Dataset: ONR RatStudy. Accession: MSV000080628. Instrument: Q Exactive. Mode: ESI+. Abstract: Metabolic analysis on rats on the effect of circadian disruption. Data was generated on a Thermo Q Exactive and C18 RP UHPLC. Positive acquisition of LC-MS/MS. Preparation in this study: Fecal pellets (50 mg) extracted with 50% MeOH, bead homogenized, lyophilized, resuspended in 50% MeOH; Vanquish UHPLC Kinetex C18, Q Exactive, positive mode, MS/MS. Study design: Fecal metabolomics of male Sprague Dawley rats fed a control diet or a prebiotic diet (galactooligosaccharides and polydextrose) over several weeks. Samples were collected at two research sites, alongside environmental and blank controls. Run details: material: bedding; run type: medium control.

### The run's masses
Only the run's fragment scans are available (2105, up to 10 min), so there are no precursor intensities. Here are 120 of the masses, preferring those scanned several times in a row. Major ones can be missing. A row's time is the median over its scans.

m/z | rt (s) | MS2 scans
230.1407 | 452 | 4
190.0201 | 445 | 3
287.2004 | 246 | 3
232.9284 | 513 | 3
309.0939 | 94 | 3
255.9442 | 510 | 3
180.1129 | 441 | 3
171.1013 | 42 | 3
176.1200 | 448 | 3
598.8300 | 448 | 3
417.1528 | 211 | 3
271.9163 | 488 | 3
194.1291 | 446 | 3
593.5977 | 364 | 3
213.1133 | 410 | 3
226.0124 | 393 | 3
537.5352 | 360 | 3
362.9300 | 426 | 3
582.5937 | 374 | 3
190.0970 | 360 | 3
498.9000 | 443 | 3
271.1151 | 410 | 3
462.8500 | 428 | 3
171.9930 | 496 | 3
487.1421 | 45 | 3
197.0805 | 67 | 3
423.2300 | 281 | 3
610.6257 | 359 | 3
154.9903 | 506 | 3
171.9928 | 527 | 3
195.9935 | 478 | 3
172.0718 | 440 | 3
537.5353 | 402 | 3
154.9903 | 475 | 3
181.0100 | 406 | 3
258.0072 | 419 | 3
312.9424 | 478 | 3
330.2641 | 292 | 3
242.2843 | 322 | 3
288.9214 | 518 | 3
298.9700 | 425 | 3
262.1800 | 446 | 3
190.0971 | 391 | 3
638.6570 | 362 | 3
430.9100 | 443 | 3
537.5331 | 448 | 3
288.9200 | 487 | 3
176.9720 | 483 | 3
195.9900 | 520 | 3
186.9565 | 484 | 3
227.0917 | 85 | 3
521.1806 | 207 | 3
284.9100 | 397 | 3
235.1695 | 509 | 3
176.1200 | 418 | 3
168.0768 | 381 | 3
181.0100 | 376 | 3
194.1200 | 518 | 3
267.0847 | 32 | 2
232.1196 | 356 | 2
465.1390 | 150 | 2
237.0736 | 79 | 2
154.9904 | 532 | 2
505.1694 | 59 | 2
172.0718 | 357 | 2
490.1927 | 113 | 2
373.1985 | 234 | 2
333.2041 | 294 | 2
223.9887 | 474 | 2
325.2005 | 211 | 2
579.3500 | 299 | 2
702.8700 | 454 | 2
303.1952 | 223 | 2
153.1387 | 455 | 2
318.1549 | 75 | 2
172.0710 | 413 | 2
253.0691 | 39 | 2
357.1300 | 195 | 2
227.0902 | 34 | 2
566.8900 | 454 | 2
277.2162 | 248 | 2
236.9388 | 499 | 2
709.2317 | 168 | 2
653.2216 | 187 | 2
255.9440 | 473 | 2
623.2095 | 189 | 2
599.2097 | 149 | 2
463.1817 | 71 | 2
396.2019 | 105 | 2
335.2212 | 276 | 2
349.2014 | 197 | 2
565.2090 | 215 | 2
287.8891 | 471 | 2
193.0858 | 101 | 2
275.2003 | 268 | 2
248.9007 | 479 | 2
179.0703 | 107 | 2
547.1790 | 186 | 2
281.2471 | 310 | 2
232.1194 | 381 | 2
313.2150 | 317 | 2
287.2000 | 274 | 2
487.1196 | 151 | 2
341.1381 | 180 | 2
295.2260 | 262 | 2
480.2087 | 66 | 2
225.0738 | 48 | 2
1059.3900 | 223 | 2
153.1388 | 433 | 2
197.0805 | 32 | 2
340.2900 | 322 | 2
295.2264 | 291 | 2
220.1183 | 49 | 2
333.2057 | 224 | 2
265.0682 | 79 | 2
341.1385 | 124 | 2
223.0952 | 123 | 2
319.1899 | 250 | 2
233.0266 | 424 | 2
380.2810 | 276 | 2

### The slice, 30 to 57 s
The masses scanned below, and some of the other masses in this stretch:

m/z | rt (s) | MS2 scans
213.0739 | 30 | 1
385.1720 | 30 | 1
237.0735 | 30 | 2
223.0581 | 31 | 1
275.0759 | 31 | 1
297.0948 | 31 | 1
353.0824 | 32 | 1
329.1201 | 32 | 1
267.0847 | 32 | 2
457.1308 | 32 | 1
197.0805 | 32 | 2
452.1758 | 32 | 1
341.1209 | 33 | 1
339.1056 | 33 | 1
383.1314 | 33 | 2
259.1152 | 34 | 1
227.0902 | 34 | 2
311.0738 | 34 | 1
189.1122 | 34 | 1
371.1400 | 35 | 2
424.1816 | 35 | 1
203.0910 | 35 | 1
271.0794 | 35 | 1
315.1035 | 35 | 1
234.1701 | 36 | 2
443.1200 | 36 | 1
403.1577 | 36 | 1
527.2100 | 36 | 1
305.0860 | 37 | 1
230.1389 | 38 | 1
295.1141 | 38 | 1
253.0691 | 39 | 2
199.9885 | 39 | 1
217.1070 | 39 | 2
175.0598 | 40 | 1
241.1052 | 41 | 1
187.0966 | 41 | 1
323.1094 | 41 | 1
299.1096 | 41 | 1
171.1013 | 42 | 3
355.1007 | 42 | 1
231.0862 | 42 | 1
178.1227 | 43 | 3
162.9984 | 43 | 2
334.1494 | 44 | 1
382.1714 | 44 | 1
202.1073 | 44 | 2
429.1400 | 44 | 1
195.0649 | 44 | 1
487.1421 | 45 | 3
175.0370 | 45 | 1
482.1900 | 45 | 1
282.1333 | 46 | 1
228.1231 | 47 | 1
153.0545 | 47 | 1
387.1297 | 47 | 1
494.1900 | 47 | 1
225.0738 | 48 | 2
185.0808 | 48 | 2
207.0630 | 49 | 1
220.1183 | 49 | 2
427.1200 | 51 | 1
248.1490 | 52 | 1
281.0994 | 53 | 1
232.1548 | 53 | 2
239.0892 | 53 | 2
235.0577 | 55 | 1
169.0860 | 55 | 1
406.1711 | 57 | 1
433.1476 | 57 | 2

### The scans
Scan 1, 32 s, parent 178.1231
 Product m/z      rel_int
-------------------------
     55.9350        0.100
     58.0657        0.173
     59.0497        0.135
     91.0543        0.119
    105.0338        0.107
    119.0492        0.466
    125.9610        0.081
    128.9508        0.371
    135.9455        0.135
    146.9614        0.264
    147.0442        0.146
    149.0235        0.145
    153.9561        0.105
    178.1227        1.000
[M]+ of C11H16NO; best candidate, uncertain: trimethyl(phenacyl)azanium, C[N+](C)(C)CC(=O)c1ccccc1.

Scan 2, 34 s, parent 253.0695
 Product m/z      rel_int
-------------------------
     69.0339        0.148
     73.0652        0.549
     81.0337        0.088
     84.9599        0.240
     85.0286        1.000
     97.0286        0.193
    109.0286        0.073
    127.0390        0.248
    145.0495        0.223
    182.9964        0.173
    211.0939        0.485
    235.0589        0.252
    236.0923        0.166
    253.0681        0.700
Mass differences fit H2O to 235.0589. Fragments with one fitting formula: 85.0286 C4H5O2+, 73.0652 C4H9O+, 69.0339 C4H5O+. No confident formula. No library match.

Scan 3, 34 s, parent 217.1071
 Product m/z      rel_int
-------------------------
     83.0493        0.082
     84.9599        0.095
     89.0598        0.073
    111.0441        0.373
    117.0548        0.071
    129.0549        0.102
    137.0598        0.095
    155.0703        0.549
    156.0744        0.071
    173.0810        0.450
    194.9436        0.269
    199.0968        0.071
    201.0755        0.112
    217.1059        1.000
[M+H]+ of C10H16O5; a weak lead is Lactone G (AA-DEG), O=C1CCCCC(=O)OCCOCCO1 or something close to it. Estimated probability 0.56.
Ranked candidates for C10H16O5 [M+H]+: Lactone G (AA-DEG), O=C1CCCCC(=O)OCCOCCO1, p=0.36 | other, p=0.64
Peak assignments: 217.1059 precursor | 201.0755 C9H13O5+ | 199.0968 C10H15O4+ | 173.0810 C8H13O4+ | 155.0703 C8H11O3+ | 137.0598 C8H9O2+ | 129.0549 C6H9O3+ | 117.0548 C5H9O3+ | 111.0441 C6H7O2+ | 89.0598 C4H9O2+ | 83.0493 C5H7O+

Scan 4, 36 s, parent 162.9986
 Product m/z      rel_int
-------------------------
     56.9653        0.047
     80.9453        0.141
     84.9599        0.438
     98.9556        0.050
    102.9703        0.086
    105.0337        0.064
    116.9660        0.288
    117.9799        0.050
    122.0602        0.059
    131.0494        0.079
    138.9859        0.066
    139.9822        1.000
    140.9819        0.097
Likely inorganic or metal-containing ion. This scan alone may not settle the call. Estimated probability 0.77.

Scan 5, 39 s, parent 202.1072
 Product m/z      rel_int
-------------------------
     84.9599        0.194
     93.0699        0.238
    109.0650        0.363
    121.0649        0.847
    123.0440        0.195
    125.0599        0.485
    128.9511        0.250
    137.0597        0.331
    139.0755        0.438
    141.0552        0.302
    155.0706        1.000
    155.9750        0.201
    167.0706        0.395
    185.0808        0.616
Ion C9H16NO4+, likely [M+NH4]+ of C9H12O4; structure open. Estimated probability 0.98.
Peak assignments: 185.0808 C9H13O4+ | 167.0706 C9H11O3+ | 155.0706 C8H11O3+ | 141.0552 C7H9O3+ | 139.0755 C8H11O2+ | 137.0597 C8H9O2+ | 125.0599 C7H9O2+ | 123.0440 C7H7O2+ | 121.0649 C8H9O+ | 109.0650 C7H9O+ | 93.0699 C7H9+

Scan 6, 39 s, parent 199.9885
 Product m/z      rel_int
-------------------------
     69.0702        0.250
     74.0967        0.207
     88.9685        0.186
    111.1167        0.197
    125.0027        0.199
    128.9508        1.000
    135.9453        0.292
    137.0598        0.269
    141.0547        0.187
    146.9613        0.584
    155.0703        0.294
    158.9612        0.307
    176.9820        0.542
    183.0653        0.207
Likely inorganic or metal-containing ion. Estimated probability 0.80.

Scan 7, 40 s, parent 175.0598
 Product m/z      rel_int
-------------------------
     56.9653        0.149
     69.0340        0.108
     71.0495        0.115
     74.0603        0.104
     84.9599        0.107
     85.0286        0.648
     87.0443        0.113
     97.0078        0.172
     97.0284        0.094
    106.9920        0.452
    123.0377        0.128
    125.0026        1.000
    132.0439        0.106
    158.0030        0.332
Tentative composition C7H11O5+. Much of the strong signal is not assigned to this ion.

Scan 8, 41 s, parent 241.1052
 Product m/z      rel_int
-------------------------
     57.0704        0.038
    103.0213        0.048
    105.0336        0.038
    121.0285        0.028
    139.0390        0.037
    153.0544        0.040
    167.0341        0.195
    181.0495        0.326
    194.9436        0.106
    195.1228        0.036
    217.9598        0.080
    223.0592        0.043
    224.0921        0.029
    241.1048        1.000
Fragments with one fitting formula: 57.0704 C4H9+. No confident formula. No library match.

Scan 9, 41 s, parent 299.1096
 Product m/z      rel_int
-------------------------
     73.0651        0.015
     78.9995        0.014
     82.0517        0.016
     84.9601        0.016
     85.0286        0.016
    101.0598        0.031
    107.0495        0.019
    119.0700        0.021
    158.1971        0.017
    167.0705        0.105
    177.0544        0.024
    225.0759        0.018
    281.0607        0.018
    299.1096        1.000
Fragments with one fitting formula: 119.0700 C5H11O3+, 107.0495 C7H7O+, 85.0286 C4H5O2+, 73.0651 C4H9O+. Candidate ion formulas, none certain: C12H20NaO7+, score 0.13. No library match.

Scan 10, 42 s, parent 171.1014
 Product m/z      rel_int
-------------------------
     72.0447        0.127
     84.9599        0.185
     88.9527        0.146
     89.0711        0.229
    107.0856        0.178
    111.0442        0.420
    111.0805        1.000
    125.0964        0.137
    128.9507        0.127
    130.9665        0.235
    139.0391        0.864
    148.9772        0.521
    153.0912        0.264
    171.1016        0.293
Composition C9H15O3+; not identified further. This scan alone may not settle the call.

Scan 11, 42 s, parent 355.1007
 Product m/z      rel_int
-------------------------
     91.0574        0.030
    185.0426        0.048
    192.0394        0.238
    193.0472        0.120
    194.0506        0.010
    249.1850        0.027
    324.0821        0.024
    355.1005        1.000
[M+Na]+ of C14H20O9; a weak lead is Leonuriside A, COc1cc(O)cc(OC)c1OC1OC(CO)C(O)C(O)C1O or something close to it. Estimated probability 0.52. Likely class: Organooxygen compounds.
Ranked candidates for C14H20O9 [M+Na]+: Leonuriside A, COc1cc(O)cc(OC)c1OC1OC(CO)C(O)C(O)C1O, p=0.32 | Koaburaside, COc1cc(OC2OC(CO)C(O)C(O)C2O)cc(OC)c1O, p=0.16 | other, p=0.52
Peak assignments: 355.1005 precursor | 324.0821 C13H17NaO8+• | 193.0472 C8H10NaO4+ | 192.0394 C8H9NaO4+• | 185.0426 C6H10NaO5+

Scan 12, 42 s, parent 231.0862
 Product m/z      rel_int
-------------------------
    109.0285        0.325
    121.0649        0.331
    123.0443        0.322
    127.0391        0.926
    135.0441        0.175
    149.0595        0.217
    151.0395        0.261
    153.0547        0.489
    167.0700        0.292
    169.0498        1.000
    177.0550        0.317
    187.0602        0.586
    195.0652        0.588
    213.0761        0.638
Composition C10H15O6+; not identified further. Estimated probability 0.99.
Peak assignments: 213.0761 C10H13O5+ | 195.0652 C10H11O4+ | 187.0602 C8H11O5+ | 177.0550 C10H9O3+ | 169.0498 C8H9O4+ | 167.0700 C9H11O3+ | 153.0547 C8H9O3+ | 151.0395 C8H7O3+ | 149.0595 C9H9O2+ | 135.0441 C8H7O2+ | 127.0391 C6H7O3+ | 123.0443 C7H7O2+ | 121.0649 C8H9O+ | 109.0285 C6H5O2+

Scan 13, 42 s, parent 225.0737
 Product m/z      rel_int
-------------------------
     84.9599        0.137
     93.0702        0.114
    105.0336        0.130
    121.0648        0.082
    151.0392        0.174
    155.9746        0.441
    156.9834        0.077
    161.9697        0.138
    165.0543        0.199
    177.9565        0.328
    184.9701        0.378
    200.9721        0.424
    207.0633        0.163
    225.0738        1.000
Composition C9H14NaO5+; not identified further. This ion alone may not settle the call.

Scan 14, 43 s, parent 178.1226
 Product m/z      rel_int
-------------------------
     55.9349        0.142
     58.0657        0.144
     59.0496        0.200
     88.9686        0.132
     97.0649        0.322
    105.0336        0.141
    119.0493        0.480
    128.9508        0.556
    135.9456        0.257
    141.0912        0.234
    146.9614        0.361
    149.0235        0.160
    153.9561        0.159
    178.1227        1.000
Composition C11H16NO+; not identified further.

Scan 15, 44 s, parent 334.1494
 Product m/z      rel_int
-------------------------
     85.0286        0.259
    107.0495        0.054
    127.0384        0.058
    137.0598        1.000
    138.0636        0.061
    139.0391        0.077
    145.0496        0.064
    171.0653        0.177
[M+NH4]+ of C14H20O8; a weak lead is vanilloloside, COc1cc(CO)ccc1OC1OC(CO)C(O)C(O)C1O or something close to it. Estimated probability 0.63.
Ranked candidates for C14H20O8 [M+NH4]+: vanilloloside, COc1cc(CO)ccc1OC1OC(CO)C(O)C(O)C1O, p=0.12 | 2-Hydroxy-4-(2-hydroxyethyl)phenyl-beta-D-glucopyranoside, OCCc1ccc(OC2OC(CO)C(O)C(O)C2O)c(O)c1, p=0.09 | OCC1OC(OCCc2ccc(O)cc2O)C(O)C(O)C1O, p=0.03 | other, p=0.76
Peak assignments: 171.0653 C8H11O4+ | 145.0496 C6H9O4+ | 139.0391 C7H7O3+ | 137.0598 C8H9O2+ | 127.0384 C6H7O3+ | 107.0495 C7H7O+ | 85.0286 C4H5O2+

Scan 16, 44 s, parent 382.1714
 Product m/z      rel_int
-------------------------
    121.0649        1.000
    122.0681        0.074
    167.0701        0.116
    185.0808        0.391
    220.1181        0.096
Ion C15H28NO10+, likely [M+NH4]+ of C15H24O10; structure open. This scan alone may not settle the call. Estimated probability 0.86.
Peak assignments: 220.1181 C9H18NO5+ | 185.0808 C9H13O4+ | 167.0701 C9H11O3+ | 121.0649 C8H9O+

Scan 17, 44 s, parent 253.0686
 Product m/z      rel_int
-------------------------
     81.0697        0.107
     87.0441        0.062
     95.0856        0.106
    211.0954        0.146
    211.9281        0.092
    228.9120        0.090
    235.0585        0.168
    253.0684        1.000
Tentative composition C10H14NaO6+. Estimated probability 0.65.
Peak assignments: 253.0684 precursor | 235.0585 C10H12NaO5+ | 95.0856 C7H11+ | 87.0441 C4H7O2+ | 81.0697 C6H9+

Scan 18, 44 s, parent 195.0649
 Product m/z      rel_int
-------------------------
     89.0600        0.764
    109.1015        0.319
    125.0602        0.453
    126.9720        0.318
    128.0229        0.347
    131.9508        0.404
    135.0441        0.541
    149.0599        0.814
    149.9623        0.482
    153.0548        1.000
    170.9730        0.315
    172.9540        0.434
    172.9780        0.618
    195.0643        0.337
Composition C10H11O4+; not identified further.

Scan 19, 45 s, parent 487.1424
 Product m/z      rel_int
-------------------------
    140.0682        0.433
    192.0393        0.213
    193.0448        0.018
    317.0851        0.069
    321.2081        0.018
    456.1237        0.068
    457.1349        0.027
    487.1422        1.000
Tentative composition C19H28NaO13+.

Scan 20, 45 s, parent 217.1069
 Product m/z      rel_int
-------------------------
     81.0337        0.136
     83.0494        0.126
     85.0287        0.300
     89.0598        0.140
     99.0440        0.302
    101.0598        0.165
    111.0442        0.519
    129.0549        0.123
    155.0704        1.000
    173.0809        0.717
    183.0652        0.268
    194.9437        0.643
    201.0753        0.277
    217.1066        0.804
[M+H]+ of C10H16O5; a weak lead is Lactone G (AA-DEG), O=C1CCCCC(=O)OCCOCCO1 or something close to it. Estimated probability 0.56.
Ranked candidates for C10H16O5 [M+H]+: Lactone G (AA-DEG), O=C1CCCCC(=O)OCCOCCO1, p=0.36 | other, p=0.64
Peak assignments: 217.1066 precursor | 201.0753 C9H13O5+ | 183.0652 C9H11O4+ | 173.0809 C8H13O4+ | 155.0704 C8H11O3+ | 129.0549 C6H9O3+ | 111.0442 C6H7O2+ | 101.0598 C5H9O2+ | 99.0440 C5H7O2+ | 89.0598 C4H9O2+ | 85.0287 C4H5O2+ | 83.0494 C5H7O+ | 81.0337 C5H5O+

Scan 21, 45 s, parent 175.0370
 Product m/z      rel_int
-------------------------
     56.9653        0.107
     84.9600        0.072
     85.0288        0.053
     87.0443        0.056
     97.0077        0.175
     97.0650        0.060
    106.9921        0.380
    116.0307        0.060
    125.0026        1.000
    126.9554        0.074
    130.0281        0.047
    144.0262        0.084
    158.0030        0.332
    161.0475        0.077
Composition C8H8NaO3+; not identified further. This ion alone may not settle the call. Much of the strong signal is not assigned to this ion.

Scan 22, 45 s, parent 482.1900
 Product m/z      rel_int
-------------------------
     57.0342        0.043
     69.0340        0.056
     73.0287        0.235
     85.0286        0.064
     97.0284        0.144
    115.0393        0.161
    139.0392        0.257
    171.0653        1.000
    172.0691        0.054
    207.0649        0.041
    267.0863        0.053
Ion C19H32NO13+, likely [M+NH4]+ of C19H28O13; structure open. Estimated probability 0.97. Likely class: Organooxygen compounds.
Ranked candidates for C19H28O13 [M+NH4]+: COc1cc(OC2OC(COC3OCC(O)C(O)C3O)C(O)C(O)C2O)cc(OC)c1O (in silico), p=0.15 | COc1cc(O)cc(OC)c1OC1OC(COC2OCC(O)C(O)C2O)C(O)C(O)C1O, p=0.08 | other, p=0.77
Peak assignments: 207.0649 C11H11O4+ | 171.0653 C8H11O4+ | 139.0392 C7H7O3+ | 115.0393 C5H7O3+ | 97.0284 C5H5O2+ | 85.0286 C4H5O2+ | 73.0287 C3H5O2+ | 69.0340 C4H5O+ | 57.0342 C3H5O+

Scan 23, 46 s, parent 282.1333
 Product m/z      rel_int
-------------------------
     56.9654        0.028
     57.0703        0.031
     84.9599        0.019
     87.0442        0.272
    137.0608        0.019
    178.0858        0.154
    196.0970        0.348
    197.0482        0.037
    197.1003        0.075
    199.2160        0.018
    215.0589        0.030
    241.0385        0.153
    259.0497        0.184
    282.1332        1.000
Ion C14H20NO5+, likely [M+H]+ of C14H19NO5; structure open. Estimated probability 0.71.
Ranked candidates for C14H19NO5 [M+H]+: Sanfetrinem, COC1CCCC2C1=C(C(=O)O)N1C(=O)C(C(C)O)C21, p=0.52 | COC1CCC2C(=C(C(=O)O)N3C(=O)C(C(C)O)C23)C1, p=0.08 | other, p=0.40
Peak assignments: 282.1332 precursor | 196.0970 C10H14NO3+ | 178.0858 C10H12NO2+ | 137.0608 C8H9O2+ | 87.0442 C4H7O2+ | 57.0703 C4H9+

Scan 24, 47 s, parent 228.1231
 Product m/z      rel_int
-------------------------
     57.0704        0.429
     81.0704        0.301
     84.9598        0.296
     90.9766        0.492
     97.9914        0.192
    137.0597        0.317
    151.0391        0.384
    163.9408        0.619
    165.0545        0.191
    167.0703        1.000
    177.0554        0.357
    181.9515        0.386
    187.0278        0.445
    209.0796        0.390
Composition C11H18NO4+; not identified further. Estimated probability 0.92.
Peak assignments: 167.0703 C9H11O3+ | 165.0545 C9H9O3+ | 151.0391 C8H7O3+ | 137.0597 C8H9O2+ | 81.0704 C6H9+ | 57.0704 C4H9+

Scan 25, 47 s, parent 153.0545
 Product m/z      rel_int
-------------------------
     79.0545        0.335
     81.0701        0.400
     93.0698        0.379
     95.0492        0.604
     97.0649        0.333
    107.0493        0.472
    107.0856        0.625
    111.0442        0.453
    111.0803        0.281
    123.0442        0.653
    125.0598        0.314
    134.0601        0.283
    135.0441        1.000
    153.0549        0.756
Ion C8H9O3+, likely [M+H]+ of C8H8O3; structure open. Estimated probability 0.91.
Peak assignments: 153.0549 precursor | 135.0441 C8H7O2+ | 125.0598 C7H9O2+ | 123.0442 C7H7O2+ | 111.0442 C6H7O2+ | 107.0493 C7H7O+ | 97.0649 C6H9O+ | 95.0492 C6H7O+ | 81.0701 C6H9+ | 79.0545 C6H7+

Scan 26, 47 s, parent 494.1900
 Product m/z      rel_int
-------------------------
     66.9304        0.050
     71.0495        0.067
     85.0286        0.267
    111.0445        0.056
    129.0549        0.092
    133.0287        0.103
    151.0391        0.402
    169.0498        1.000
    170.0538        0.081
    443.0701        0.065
Ion C20H32NO13+, likely [M+NH4]+ of C20H28O13; structure open. Estimated probability 0.98.
Peak assignments: 169.0498 C8H9O4+ | 151.0391 C8H7O3+ | 133.0287 C8H5O2+ | 129.0549 C6H9O3+ | 111.0445 C6H7O2+ | 85.0286 C4H5O2+ | 71.0495 C4H7O+

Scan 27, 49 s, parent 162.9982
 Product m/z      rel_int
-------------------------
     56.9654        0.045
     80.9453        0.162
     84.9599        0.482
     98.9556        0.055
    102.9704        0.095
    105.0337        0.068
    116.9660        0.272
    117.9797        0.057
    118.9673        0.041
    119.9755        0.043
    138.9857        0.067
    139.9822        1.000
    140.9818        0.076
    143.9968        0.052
Likely inorganic or metal-containing ion. This scan alone may not settle the call. Estimated probability 0.78.

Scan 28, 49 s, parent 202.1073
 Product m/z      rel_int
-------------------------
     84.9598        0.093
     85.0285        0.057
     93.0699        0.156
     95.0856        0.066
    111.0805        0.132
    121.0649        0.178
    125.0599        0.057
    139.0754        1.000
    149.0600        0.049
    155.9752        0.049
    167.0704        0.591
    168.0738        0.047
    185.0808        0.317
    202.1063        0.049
Composition C9H16NO4+; not identified further. Estimated probability 1.00.
Peak assignments: 202.1063 precursor | 185.0808 C9H13O4+ | 167.0704 C9H11O3+ | 149.0600 C9H9O2+ | 139.0754 C8H11O2+ | 125.0599 C7H9O2+ | 121.0649 C8H9O+ | 111.0805 C7H11O+ | 95.0856 C7H11+ | 93.0699 C7H9+ | 85.0285 C4H5O2+

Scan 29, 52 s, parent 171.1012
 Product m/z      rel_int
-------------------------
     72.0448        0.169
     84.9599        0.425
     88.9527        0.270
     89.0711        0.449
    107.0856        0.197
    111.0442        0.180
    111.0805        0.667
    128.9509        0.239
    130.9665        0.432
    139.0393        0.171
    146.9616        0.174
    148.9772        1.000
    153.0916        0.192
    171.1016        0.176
Ion C9H15O3+, likely [M+H]+ of C9H14O3; structure open. Much of the strong signal is not assigned to this ion.

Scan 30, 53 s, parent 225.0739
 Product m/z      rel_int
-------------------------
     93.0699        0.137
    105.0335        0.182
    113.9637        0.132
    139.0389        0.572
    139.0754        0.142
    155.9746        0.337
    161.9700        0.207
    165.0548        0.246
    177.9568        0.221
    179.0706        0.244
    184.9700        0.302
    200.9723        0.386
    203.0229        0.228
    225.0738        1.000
Tentative composition C9H14NaO5+. This ion alone may not settle the call.

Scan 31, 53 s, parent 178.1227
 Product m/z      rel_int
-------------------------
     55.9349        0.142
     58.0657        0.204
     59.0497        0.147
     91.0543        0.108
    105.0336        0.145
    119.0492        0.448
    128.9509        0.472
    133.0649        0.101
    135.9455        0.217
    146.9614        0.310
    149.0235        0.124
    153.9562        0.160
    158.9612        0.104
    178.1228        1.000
Composition C11H16NO+; not identified further.

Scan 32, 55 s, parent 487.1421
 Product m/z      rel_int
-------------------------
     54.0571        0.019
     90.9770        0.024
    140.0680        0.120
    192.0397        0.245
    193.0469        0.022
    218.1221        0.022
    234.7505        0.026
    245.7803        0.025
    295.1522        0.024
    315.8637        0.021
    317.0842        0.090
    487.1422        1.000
Appears at about the same time as scan 22, and the two masses fit one molecule, C19H28O13, as [M+NH4]+ there and [M+Na]+ here. So this ion is probably C19H28NaO13+.
Peak assignments: 487.1422 precursor | 317.0842 C11H18NaO9+ | 295.1522 C14H24NaO5+ | 193.0469 C8H10NaO4+ | 192.0397 C8H9NaO4+•

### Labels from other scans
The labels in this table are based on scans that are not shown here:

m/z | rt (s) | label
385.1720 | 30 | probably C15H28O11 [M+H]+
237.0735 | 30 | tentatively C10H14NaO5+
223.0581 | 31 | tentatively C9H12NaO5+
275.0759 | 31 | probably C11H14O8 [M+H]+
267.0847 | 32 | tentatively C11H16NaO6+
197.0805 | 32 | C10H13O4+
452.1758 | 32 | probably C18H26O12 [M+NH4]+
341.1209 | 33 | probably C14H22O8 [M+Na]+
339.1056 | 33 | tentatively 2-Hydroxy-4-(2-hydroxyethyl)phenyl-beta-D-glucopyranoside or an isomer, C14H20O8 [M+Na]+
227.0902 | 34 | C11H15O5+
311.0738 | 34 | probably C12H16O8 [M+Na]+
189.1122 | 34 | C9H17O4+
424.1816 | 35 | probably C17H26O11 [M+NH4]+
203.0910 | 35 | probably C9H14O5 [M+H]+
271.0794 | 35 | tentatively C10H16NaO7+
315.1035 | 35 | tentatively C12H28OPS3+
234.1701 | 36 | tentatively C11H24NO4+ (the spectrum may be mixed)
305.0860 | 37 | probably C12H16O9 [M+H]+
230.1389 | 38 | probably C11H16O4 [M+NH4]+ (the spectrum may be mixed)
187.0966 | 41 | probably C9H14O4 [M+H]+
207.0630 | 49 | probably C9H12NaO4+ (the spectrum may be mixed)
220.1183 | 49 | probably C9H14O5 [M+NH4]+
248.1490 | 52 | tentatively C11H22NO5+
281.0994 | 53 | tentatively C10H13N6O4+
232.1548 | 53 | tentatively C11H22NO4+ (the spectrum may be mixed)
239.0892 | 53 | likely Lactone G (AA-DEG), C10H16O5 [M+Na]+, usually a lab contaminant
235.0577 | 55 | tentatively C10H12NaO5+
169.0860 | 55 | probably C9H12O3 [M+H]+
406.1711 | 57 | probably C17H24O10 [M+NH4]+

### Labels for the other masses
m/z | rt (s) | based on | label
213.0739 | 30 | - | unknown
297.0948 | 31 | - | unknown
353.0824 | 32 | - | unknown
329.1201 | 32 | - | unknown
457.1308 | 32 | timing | probably [M+Na]+ of the molecule that gives 452.1758 (C18H26O12)
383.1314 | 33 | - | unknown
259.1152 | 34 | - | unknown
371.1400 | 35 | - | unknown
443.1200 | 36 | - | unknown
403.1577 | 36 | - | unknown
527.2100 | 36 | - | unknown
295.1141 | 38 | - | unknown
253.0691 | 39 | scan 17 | tentatively C10H14NaO6+
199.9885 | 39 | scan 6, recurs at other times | probably an inorganic or metal-containing ion (perhaps background, or a peak's tail)
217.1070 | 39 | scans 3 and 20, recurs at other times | tentatively Lactone G (AA-DEG) or an isomer, C10H16O5 [M+H]+, usually a lab contaminant (perhaps background, or a peak's tail)
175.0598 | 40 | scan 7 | tentatively C7H11O5+ (the spectrum may be mixed)
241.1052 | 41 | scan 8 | unknown
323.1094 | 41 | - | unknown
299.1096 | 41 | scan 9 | unknown
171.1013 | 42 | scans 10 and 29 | probably C9H14O3 [M+H]+ (the spectrum may be mixed)
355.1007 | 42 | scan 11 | tentatively Leonuriside A or an isomer, C14H20O9 [M+Na]+
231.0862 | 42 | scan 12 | C10H15O6+
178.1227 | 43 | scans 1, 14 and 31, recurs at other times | tentatively trimethyl(phenacyl)azanium, C11H16NO [M]+ (perhaps background, or a peak's tail)
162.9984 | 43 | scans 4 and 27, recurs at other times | probably an inorganic or metal-containing ion (perhaps background, or a peak's tail)
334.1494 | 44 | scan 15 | tentatively vanilloloside or an isomer, C14H20O8 [M+NH4]+
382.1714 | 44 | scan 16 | probably C15H24O10 [M+NH4]+
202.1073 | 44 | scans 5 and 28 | probably C9H12O4 [M+NH4]+
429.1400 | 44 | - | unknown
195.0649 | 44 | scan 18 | probably C10H11O4+
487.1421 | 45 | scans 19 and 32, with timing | probably [M+Na]+ of the molecule that gives 482.1900 (C19H28O13)
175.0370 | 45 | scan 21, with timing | probably [M+Na]+ of the molecule that gives 153.0545 (C8H8O3)
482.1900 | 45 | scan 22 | probably C19H28O13 [M+NH4]+
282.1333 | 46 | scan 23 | probably C14H19NO5 [M+H]+
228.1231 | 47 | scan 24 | C11H18NO4+
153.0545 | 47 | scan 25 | probably C8H8O3 [M+H]+
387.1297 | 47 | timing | probably [M+Na]+ of the molecule that gives 382.1714 (C15H24O10)
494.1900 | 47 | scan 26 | probably C20H28O13 [M+NH4]+
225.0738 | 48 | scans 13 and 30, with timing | probably [M+Na]+ of the molecule that gives 220.1183 (C9H14O5)
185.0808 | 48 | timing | probably [M+H-H2O]+ of the molecule that gives 220.1183 (C9H14O5)
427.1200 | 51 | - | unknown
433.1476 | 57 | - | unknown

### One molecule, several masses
- At 32 s, 2 masses probably come from one molecule, C18H26O12: 452.1758 [M+NH4]+ and 457.1308 [M+Na]+.
- At 44 s, 2 masses probably come from one molecule, C15H24O10: 382.1714 [M+NH4]+ and 387.1297 [M+Na]+.
- At 45 s, 2 masses probably come from one molecule, C19H28O13: 482.1900 [M+NH4]+ and 487.1421 [M+Na]+.
- At 47 s, 2 masses probably come from one molecule, C8H8O3: 153.0545 [M+H]+ and 175.0370 [M+Na]+.
- At 49 s, 3 masses probably come from one molecule, C9H14O5: 220.1183 [M+NH4]+, 225.0738 [M+Na]+ and 185.0808 [M+H-H2O]+.